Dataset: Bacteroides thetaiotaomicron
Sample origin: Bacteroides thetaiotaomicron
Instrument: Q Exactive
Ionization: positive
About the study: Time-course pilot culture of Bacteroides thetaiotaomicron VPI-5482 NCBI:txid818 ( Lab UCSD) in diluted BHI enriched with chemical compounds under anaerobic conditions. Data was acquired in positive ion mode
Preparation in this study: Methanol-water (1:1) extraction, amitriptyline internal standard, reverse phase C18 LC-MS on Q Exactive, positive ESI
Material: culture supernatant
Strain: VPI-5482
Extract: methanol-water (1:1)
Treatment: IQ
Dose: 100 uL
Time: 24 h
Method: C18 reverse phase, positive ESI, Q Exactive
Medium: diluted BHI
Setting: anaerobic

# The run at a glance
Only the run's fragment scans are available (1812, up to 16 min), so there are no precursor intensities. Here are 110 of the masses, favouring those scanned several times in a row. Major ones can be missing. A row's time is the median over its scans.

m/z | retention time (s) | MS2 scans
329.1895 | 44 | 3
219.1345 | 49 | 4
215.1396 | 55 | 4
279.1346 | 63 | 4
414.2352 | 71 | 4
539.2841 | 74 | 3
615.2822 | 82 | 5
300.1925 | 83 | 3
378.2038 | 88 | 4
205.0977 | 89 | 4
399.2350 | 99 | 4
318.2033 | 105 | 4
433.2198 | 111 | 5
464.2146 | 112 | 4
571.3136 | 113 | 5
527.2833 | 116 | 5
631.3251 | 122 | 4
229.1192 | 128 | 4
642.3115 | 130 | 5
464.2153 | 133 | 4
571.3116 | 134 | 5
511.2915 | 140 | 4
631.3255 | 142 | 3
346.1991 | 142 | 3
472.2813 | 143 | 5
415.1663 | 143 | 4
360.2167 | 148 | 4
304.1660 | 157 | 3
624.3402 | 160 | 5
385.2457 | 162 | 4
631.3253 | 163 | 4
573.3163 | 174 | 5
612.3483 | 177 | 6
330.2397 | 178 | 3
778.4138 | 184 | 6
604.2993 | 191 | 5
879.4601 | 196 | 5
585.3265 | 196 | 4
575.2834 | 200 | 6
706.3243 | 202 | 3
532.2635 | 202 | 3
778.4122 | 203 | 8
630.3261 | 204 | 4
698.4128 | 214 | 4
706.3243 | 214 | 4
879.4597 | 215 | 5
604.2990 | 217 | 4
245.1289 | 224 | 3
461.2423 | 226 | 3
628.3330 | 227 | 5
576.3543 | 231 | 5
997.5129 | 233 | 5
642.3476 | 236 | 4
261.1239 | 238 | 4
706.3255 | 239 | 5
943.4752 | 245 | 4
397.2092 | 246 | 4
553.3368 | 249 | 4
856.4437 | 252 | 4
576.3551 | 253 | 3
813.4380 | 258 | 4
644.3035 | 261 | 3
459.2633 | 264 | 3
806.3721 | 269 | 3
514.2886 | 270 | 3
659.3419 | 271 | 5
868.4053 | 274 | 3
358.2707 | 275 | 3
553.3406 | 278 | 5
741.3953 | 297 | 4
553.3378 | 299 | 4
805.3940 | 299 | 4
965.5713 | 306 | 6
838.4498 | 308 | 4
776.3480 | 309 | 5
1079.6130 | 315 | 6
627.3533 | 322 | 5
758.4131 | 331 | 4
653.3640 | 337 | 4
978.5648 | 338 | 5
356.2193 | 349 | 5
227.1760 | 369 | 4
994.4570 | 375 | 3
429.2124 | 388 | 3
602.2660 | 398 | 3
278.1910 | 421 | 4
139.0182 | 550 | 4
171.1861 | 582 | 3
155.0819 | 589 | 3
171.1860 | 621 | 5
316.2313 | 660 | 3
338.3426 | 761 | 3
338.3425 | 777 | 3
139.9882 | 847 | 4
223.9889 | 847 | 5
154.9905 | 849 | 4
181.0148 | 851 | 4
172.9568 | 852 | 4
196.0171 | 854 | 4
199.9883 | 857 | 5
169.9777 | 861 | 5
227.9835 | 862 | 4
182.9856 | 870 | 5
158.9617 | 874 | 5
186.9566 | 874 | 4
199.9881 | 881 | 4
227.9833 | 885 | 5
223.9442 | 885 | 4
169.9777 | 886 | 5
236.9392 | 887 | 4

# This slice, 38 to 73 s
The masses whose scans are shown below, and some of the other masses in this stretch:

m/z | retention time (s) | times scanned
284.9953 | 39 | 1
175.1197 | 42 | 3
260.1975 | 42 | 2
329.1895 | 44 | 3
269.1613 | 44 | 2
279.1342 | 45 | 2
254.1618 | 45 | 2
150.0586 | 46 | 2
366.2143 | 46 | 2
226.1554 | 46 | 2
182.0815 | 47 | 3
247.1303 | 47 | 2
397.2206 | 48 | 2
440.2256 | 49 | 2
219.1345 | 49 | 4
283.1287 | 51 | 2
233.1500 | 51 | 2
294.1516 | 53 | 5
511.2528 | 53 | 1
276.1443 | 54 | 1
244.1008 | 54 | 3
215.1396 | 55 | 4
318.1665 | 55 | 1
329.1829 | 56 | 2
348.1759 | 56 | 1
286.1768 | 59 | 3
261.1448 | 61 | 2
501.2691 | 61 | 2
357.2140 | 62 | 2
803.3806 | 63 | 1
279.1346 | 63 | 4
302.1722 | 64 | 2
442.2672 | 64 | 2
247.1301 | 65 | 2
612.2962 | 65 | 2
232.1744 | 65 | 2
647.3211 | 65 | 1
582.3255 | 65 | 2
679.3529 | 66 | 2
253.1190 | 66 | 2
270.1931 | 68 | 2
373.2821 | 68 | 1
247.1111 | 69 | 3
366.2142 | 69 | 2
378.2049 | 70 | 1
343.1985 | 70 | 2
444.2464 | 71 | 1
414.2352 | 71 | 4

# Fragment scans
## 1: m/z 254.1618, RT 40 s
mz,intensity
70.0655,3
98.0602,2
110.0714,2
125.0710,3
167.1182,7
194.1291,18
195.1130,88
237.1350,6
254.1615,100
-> Tentatively Verpacamide A, NC(N)=NCCCC1NC(=O)C2CCCN2C1=O or a related isomer (C11H19N5O2, [M+H]+). Confidence 0.60. Class: Carboxylic acids and derivatives.
Assigned peaks: 167.1182 = C9H15N2O+ loss of C2H5N3O; 194.1291 = C10H16N3O+ loss of CH4N2O; 195.1130 = C10H15N2O2+ loss of CH5N3; 237.1350 = C11H17N4O2+ loss of NH3; 254.1615 = precursor

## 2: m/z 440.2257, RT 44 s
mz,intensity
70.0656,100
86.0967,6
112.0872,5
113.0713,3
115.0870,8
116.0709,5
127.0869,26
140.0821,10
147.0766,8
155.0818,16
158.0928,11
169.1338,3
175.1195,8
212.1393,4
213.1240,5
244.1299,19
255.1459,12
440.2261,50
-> Likely formula C18H29N7O6 ([M+H]+, ion C18H30N7O6+). Confidence 0.88. Class: Polypeptides. This scan alone may not settle the call.
Ranked candidates for C18H29N7O6 [M+H]+: N=C(N)NCCCC(NC(=O)C1CCCN1C(=O)CNC(=O)C1CCC(=O)N1)C(=O)O (in silico) 13%; not listed 87%
Assigned peaks: 70.0656 = C4H8N+; 86.0967 = C5H12N+; 112.0872 = C5H10N3+; 115.0870 = C5H11N2O+; 116.0709 = C5H10NO2+; 127.0869 = C6H11N2O+; 140.0821 = C6H10N3O+; 147.0766 = C5H11N2O3+; 155.0818 = C7H11N2O2+; 158.0928 = C6H12N3O2+; 175.1195 = C6H15N4O2+; 213.1240 = C10H17N2O3+; 244.1299 = C10H18N3O4+; 255.1459 = C11H19N4O3+; 440.2261 = precursor

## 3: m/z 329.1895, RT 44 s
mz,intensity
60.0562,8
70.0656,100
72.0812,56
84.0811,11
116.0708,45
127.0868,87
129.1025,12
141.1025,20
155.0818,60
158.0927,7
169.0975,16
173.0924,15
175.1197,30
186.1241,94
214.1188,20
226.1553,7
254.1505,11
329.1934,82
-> Low-mass fragments fit 173.0924 C7H13N2O3+, 169.0975 C8H13N2O2+, 158.0927 C6H12N3O2+, 155.0818 C7H11N2O2+, 141.1025 C7H13N2O+, 129.1025 C6H13N2O+, 127.0868 C6H11N2O+, 116.0708 C5H10NO2+, 84.0811 C5H10N+, 72.0812 C4H10N+, 70.0656 C4H8N+. Formula: undetermined. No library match.

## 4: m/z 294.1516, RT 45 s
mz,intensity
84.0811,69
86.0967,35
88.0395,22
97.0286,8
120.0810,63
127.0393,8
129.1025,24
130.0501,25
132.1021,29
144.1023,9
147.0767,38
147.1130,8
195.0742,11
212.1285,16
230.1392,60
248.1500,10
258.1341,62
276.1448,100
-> Low-mass fragments fit 144.1023 C7H14NO2+, 132.1021 C6H14NO2+, 120.0810 C8H10N+, 97.0286 C5H5O2+, 88.0395 C3H6NO2+, 86.0967 C5H12N+, 84.0811 C5H10N+. Formula: undetermined. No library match.

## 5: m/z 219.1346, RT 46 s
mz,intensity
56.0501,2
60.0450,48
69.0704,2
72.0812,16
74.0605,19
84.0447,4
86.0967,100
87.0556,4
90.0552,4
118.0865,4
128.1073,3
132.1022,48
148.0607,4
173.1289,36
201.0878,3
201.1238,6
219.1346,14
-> Likely formula C9H18N2O4 ([M+H]+, ion C9H19N2O4+). Confidence 0.98. Class: Carboxylic acids and derivatives.
Assigned peaks: 60.0450 = C2H6NO+; 72.0812 = C4H10N+; 74.0605 = C3H8NO+; 84.0447 = C4H6NO+; 86.0967 = C5H12N+; 90.0552 = C3H8NO2+; 132.1022 = C6H14NO2+ loss of C3H5NO2; 173.1289 = C8H17N2O2+ loss of CH2O2; 201.1238 = C9H17N2O3+ loss of H2O; 219.1346 = precursor

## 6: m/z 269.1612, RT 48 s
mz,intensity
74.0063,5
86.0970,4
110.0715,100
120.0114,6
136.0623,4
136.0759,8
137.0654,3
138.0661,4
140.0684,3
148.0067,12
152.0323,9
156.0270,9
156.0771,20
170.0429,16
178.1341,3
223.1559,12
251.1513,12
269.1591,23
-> Tentatively Histidinyl-Isoleucine, CCC(C)C(NC(=O)C(N)Cc1c[nH]cn1)C(=O)O or a related isomer (C12H20N4O3, [M+H]+). Confidence 0.56. Class: Carboxylic acids and derivatives.
Assigned peaks: 110.0715 = C5H8N3+; 136.0759 = C8H10NO+; 156.0771 = C6H10N3O2+; 170.0429 = C5H6N4O3+•; 223.1559 = C11H19N4O+ loss of CH2O2; 251.1513 = C12H19N4O2+ loss of H2O; 269.1591 = precursor

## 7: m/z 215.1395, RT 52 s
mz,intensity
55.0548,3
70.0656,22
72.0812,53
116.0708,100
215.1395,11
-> [M+H]+ of C10H18N2O3; probably Valylproline, CC(C)C(N)C(=O)N1CCCC1C(=O)O or a near isomer. Confidence 0.77. Class: Carboxylic acids and derivatives.
Assigned peaks: 70.0656 = C4H8N+; 72.0812 = C4H10N+; 116.0708 = C5H10NO2+ loss of C5H9NO; 215.1395 = precursor

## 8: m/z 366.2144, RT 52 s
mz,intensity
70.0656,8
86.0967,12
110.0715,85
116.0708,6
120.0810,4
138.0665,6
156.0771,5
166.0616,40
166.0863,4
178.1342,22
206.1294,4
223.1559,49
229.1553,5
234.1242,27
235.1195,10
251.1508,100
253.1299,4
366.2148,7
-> Tentatively CC(C)CC(N)C(=O)NC(Cc1cnc[nH]1)C(=O)N1CCCC1C(=O)O or a related isomer (C17H27N5O4, [M+H]+). Confidence 0.53.
Ranked candidates for C17H27N5O4 [M+H]+: CC(C)CC(N)C(=O)NC(Cc1cnc[nH]1)C(=O)N1CCCC1C(=O)O 39%; CCC(C)C(N)C(=O)NC(Cc1cnc[nH]1)C(=O)N1CCCC1C(=O)O 17%; not listed 44%
Assigned peaks: 70.0656 = C4H8N+; 86.0967 = C5H12N+; 110.0715 = C5H8N3+; 116.0708 = C5H10NO2+; 120.0810 = C8H10N+; 138.0665 = C6H8N3O+; 156.0771 = C6H10N3O2+; 166.0616 = C7H8N3O2+; 178.1342 = C10H16N3+; 223.1559 = C11H19N4O+; 229.1553 = C11H21N2O3+; 234.1242 = C12H16N3O2+; 235.1195 = C11H15N4O2+; 251.1508 = C12H19N4O2+; 366.2148 = precursor

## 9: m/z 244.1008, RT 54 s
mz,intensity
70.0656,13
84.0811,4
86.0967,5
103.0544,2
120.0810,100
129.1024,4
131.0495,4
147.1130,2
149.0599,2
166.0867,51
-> Tentative formulas, best first: C11H18NO3S+, score 0.83. The first would be C11H17NO3S as [M+H]+. If C11H18NO3S+: assigned ions: 166.0867 C9H12NO2+, 120.0810 C8H10N+, 86.0967 C5H12N+, 84.0811 C5H10N+, 70.0656 C4H8N+. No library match.

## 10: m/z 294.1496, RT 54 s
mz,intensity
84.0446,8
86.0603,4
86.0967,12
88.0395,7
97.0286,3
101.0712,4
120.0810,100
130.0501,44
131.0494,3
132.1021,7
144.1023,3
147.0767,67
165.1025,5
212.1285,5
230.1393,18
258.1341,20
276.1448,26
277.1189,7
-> Low-mass fragments fit 147.0767 C5H11N2O3+, 132.1021 C6H14NO2+, 130.0501 C5H8NO3+, 120.0810 C8H10N+, 88.0395 C3H6NO2+, 86.0967 C5H12N+, 84.0446 C4H6NO+. Formula: undetermined. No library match.

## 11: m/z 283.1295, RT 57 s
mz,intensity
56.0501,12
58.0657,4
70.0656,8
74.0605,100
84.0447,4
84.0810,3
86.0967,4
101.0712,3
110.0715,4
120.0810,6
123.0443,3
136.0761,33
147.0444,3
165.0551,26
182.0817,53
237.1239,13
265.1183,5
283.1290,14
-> [M+H]+ of C13H18N2O5; probably Thr-Tyr, CC(O)C(N)C(=O)NC(Cc1ccc(O)cc1)C(=O)O or a near isomer. Confidence 0.76. Class: Carboxylic acids and derivatives.
Assigned peaks: 56.0501 = C3H6N+; 58.0657 = C3H8N+; 70.0656 = C4H8N+; 74.0605 = C3H8NO+; 86.0967 = C5H12N+; 120.0810 = C8H10N+; 136.0761 = C8H10NO+; 165.0551 = C9H9O3+; 182.0817 = C9H12NO3+; 237.1239 = C12H17N2O3+ loss of CH2O2; 265.1183 = C13H17N2O4+ loss of H2O; 283.1290 = precursor

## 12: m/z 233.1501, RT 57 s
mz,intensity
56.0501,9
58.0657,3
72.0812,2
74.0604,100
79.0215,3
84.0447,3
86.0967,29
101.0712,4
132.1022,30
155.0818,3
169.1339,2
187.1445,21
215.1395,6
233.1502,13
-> Likely formula C10H20N2O4 ([M+H]+, ion C10H21N2O4+). Confidence 0.99. Class: Carboxylic acids and derivatives.
Assigned peaks: 56.0501 = C3H6N+; 74.0604 = C3H8NO+; 86.0967 = C5H12N+; 101.0712 = C4H9N2O+; 132.1022 = C6H14NO2+; 187.1445 = C9H19N2O2+ loss of CH2O2; 215.1395 = C10H19N2O3+ loss of H2O; 233.1502 = precursor

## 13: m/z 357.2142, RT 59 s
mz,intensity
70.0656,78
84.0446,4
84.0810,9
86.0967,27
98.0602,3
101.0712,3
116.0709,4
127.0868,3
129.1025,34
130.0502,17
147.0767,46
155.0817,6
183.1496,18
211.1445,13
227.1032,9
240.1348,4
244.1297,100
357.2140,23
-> Likely formula C16H28N4O5 ([M+H]+, ion C16H29N4O5+). Confidence 1.00.
Ranked candidates for C16H28N4O5 [M+H]+: Leu-Pro-Gln, CC(C)CC(N)C(=O)N1CCCC1C(=O)NC(CCC(N)=O)C(=O)O 15%; Ile-Pro-Gln, CCC(C)C(N)C(=O)N1CCCC1C(=O)NC(CCC(N)=O)C(=O)O 12%; not listed 73%
Assigned peaks: 70.0656 = C4H8N+; 84.0446 = C4H6NO+; 84.0810 = C5H10N+; 86.0967 = C5H12N+; 116.0709 = C5H10NO2+; 129.1025 = C6H13N2O+; 130.0502 = C5H8NO3+; 147.0767 = C5H11N2O3+; 155.0817 = C7H11N2O2+; 183.1496 = C10H19N2O+; 211.1445 = C11H19N2O2+; 227.1032 = C10H15N2O4+; 244.1297 = C10H18N3O4+; 357.2140 = precursor

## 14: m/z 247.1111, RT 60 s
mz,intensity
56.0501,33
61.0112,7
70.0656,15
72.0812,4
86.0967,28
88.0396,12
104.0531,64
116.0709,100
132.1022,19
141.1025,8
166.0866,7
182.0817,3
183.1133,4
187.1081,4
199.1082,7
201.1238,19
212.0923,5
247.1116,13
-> [M+H]+ of C10H18N2O3S; probably Methionylproline, CSCCC(N)C(=O)N1CCCC1C(=O)O or a near isomer. Confidence 0.75. Class: Carboxylic acids and derivatives.
Assigned peaks: 56.0501 = C3H6N+; 61.0112 = C2H5S+; 70.0656 = C4H8N+; 86.0967 = C5H12N+; 88.0396 = C3H6NO2+; 104.0531 = C4H10NS+; 116.0709 = C5H10NO2+; 132.1022 = C6H14NO2+; 141.1025 = C7H13N2O+; 166.0866 = C9H12NO2+; 199.1082 = C9H15N2O3+ loss of CH4S; 201.1238 = C9H17N2O3+ loss of CH2S; 247.1116 = precursor

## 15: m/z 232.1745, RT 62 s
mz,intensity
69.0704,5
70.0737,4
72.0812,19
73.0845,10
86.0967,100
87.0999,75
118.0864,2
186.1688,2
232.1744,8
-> Likely formula C11H22N2O3 ([M+H]+, ion C11H23N2O3+). Confidence 0.93. Class: Carboxylic acids and derivatives. What was isolated is the M+1 isotope of that ion.

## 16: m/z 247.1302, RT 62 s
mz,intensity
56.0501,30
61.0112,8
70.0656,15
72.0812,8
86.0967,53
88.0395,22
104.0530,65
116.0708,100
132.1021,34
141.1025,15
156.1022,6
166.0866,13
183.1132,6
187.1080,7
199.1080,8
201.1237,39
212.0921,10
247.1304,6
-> Tentatively Asp-Ile, CCC(C)C(NC(=O)C(N)CC(=O)O)C(=O)O or a related isomer (C10H18N2O5, [M+H]+). Confidence 0.63. Class: Carboxylic acids and derivatives.
Assigned peaks: 56.0501 = C3H6N+; 70.0656 = C4H8N+; 72.0812 = C4H10N+; 86.0967 = C5H12N+; 88.0395 = C3H6NO2+; 116.0708 = C5H10NO2+; 132.1021 = C6H14NO2+; 141.1025 = C7H13N2O+; 156.1022 = C8H14NO2+ loss of C2H5NO3; 166.0866 = C9H12NO2+; 183.1132 = C9H15N2O2+ loss of CH2O2 + H2O; 187.1080 = C8H15N2O3+ loss of C2H4O2; 199.1080 = C9H15N2O3+ loss of CH4O2; 201.1237 = C9H17N2O3+ loss of CH2O2; 212.0921 = C10H14NO4+ loss of H2O + NH3; 247.1304 = precursor

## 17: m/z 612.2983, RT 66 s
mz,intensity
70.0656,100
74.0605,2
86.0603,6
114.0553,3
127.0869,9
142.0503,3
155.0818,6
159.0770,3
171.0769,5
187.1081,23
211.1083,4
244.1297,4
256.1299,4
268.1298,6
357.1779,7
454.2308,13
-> Likely formula C26H41N7O10 ([M+H]+, ion C26H42N7O10+). Confidence 0.82. Class: Polypeptides.
Assigned peaks: 70.0656 = C4H8N+; 86.0603 = C4H8NO+; 127.0869 = C6H11N2O+; 155.0818 = C7H11N2O2+; 171.0769 = C7H11N2O3+; 187.1081 = C8H15N2O3+; 244.1297 = C10H18N3O4+; 256.1299 = C11H18N3O4+; 268.1298 = C12H18N3O4+; 357.1779 = C15H25N4O6+; 454.2308 = C20H32N5O7+

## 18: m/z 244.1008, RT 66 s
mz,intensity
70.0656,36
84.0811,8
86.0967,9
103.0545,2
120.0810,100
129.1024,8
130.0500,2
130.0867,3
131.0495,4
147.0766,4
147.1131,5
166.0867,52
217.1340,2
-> Tentative formulas, best first: C11H18NO3S+, score 0.81. The first would be C11H17NO3S as [M+H]+. If C11H18NO3S+: fragments: 166.0867 C9H12NO2+, 120.0810 C8H10N+, 86.0967 C5H12N+, 84.0811 C5H10N+, 70.0656 C4H8N+. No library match.

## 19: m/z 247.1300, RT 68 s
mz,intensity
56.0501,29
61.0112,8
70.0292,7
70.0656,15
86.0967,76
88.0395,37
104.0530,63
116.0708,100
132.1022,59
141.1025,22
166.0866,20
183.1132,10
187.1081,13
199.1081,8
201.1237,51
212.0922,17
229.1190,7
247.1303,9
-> Tentatively Asp-Ile, CCC(C)C(NC(=O)C(N)CC(=O)O)C(=O)O or a related isomer (C10H18N2O5, [M+H]+). Confidence 0.63. Class: Carboxylic acids and derivatives.
Assigned peaks: 56.0501 = C3H6N+; 70.0292 = C3H4NO+; 70.0656 = C4H8N+; 86.0967 = C5H12N+; 88.0395 = C3H6NO2+; 116.0708 = C5H10NO2+; 132.1022 = C6H14NO2+; 141.1025 = C7H13N2O+; 166.0866 = C9H12NO2+; 183.1132 = C9H15N2O2+ loss of CH2O2 + H2O; 187.1081 = C8H15N2O3+ loss of C2H4O2; 199.1081 = C9H15N2O3+ loss of CH4O2; 201.1237 = C9H17N2O3+ loss of CH2O2; 212.0922 = C10H14NO4+ loss of H2O + NH3; 229.1190 = C10H17N2O4+ loss of H2O; 247.1303 = precursor

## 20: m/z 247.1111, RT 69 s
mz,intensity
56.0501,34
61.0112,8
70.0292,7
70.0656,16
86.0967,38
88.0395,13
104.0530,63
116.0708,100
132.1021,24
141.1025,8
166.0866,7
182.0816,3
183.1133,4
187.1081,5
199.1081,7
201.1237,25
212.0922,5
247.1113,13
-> [M+H]+ of C10H18N2O3S; probably Methionylproline, CSCCC(N)C(=O)N1CCCC1C(=O)O or a near isomer. Confidence 0.75. Class: Carboxylic acids and derivatives.
Assigned peaks: 56.0501 = C3H6N+; 61.0112 = C2H5S+; 70.0292 = C3H4NO+; 70.0656 = C4H8N+; 86.0967 = C5H12N+; 88.0395 = C3H6NO2+; 104.0530 = C4H10NS+; 116.0708 = C5H10NO2+; 132.1021 = C6H14NO2+; 141.1025 = C7H13N2O+; 166.0866 = C9H12NO2+; 183.1133 = C9H15N2O2+ loss of CH4OS; 187.1081 = C8H15N2O3+ loss of C2H4S; 199.1081 = C9H15N2O3+ loss of CH4S; 201.1237 = C9H17N2O3+ loss of CH2S; 247.1113 = precursor

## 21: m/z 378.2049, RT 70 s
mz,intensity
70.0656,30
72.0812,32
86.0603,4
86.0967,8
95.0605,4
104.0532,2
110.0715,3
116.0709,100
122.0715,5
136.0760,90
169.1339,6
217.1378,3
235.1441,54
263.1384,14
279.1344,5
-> Likely formula C19H27N3O5 ([M+H]+, ion C19H28N3O5+). Confidence 0.99. Class: Carboxylic acids and derivatives.
Ranked candidates for C19H27N3O5 [M+H]+: Val-Tyr-Pro, CC(C)C(N)C(=O)NC(Cc1ccc(O)cc1)C(=O)N1CCCC1C(=O)O 27%; Tyr-Val-Pro, CC(C)C(NC(=O)C(N)Cc1ccc(O)cc1)C(=O)N1CCCC1C(=O)O 20%; not listed 53%
Assigned peaks: 70.0656 = C4H8N+; 72.0812 = C4H10N+; 86.0967 = C5H12N+; 116.0709 = C5H10NO2+; 122.0715 = C6H8N3+; 136.0760 = C8H10NO+; 169.1339 = C9H17N2O+; 235.1441 = C13H19N2O2+; 279.1344 = C14H19N2O4+ loss of C5H9NO

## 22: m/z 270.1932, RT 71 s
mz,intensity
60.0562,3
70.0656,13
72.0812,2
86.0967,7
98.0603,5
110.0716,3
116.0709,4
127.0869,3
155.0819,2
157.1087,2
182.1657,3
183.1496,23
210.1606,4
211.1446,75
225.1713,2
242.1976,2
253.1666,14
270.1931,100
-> Tentatively cyclo(L-Leu-Arg), CC(C)CC1NC(=O)C(CCCNC(=N)N)NC1=O or a related isomer (C12H23N5O2, [M+H]+). Confidence 0.51. Class: Carboxylic acids and derivatives.
Ranked candidates for C12H23N5O2 [M+H]+: cyclo(L-Leu-Arg), CC(C)CC1NC(=O)C(CCCNC(=N)N)NC1=O 36%; CCC(C)C1NC(=O)C(CCCNC(=N)N)NC1=O (in silico) 8%; not listed 56%
Assigned peaks: 70.0656 = C4H8N+; 86.0967 = C5H12N+; 98.0603 = C5H8NO+; 116.0709 = C5H10NO2+; 127.0869 = C6H11N2O+; 182.1657 = C10H20N3+ loss of C2H4N2O2; 183.1496 = C10H19N2O+ loss of C2H5N3O; 210.1606 = C11H20N3O+ loss of CH4N2O; 211.1446 = C11H19N2O2+ loss of CH5N3; 253.1666 = C12H21N4O2+ loss of NH3; 270.1931 = precursor

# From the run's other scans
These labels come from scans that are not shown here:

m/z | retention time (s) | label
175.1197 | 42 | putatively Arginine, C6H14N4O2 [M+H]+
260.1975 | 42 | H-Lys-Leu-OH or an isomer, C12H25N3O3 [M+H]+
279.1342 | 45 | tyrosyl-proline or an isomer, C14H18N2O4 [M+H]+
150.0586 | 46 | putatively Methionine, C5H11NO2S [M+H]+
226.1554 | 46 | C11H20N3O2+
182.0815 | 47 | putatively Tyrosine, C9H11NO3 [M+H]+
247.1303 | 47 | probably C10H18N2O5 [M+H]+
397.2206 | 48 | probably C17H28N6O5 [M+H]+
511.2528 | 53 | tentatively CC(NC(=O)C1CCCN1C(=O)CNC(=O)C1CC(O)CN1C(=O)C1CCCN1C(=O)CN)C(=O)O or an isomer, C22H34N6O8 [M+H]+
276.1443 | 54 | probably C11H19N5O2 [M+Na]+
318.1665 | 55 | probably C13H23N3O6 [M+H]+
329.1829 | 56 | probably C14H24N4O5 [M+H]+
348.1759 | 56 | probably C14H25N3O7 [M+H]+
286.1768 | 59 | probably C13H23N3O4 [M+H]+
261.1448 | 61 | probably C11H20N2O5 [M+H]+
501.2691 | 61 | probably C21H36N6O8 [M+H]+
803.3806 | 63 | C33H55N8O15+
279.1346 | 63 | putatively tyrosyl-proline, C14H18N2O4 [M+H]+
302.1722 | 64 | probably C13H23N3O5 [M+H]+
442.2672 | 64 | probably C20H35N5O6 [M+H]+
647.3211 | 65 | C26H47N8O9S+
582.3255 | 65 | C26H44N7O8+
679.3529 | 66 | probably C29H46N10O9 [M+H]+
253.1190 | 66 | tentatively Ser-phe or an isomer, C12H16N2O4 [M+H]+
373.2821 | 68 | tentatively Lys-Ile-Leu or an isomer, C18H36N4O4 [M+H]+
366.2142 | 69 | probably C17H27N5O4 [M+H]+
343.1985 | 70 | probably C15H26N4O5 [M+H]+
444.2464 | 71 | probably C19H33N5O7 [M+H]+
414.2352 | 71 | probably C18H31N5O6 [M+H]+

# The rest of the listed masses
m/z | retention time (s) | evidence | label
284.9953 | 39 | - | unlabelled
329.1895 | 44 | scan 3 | unlabelled
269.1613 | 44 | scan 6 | tentatively Histidinyl-Isoleucine or an isomer, C12H20N4O3 [M+H]+
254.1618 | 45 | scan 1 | tentatively Verpacamide A or an isomer, C11H19N5O2 [M+H]+
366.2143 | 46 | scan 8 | tentatively CC(C)CC(N)C(=O)NC(Cc1cnc[nH]1)C(=O)N1CCCC1C(=O)O or an isomer, C17H27N5O4 [M+H]+
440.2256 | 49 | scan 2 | probably C18H29N7O6 [M+H]+
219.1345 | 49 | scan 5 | probably C9H18N2O4 [M+H]+
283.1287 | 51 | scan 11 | likely Thr-Tyr or an isomer, C13H18N2O5 [M+H]+
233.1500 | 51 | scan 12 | probably C10H20N2O4 [M+H]+
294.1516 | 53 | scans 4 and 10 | unlabelled
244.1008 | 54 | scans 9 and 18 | unlabelled
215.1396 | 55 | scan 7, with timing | likely Valylproline or an isomer, C10H18N2O3 [M+H]+, though it may just be [M+H-H2O]+ of the molecule that gives 233.1500 (C10H20N2O4)
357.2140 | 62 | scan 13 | probably C16H28N4O5 [M+H]+
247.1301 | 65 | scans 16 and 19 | tentatively Asp-Ile or an isomer, C10H18N2O5 [M+H]+
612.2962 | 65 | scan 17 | probably C26H41N7O10 [M+H]+
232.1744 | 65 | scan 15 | perhaps an isotope peak of C11H23N2O3+
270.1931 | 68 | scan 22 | tentatively cyclo(L-Leu-Arg) or an isomer, C12H23N5O2 [M+H]+
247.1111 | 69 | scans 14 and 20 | likely Methionylproline or an isomer, C10H18N2O3S [M+H]+
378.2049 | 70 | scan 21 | probably C19H27N3O5 [M+H]+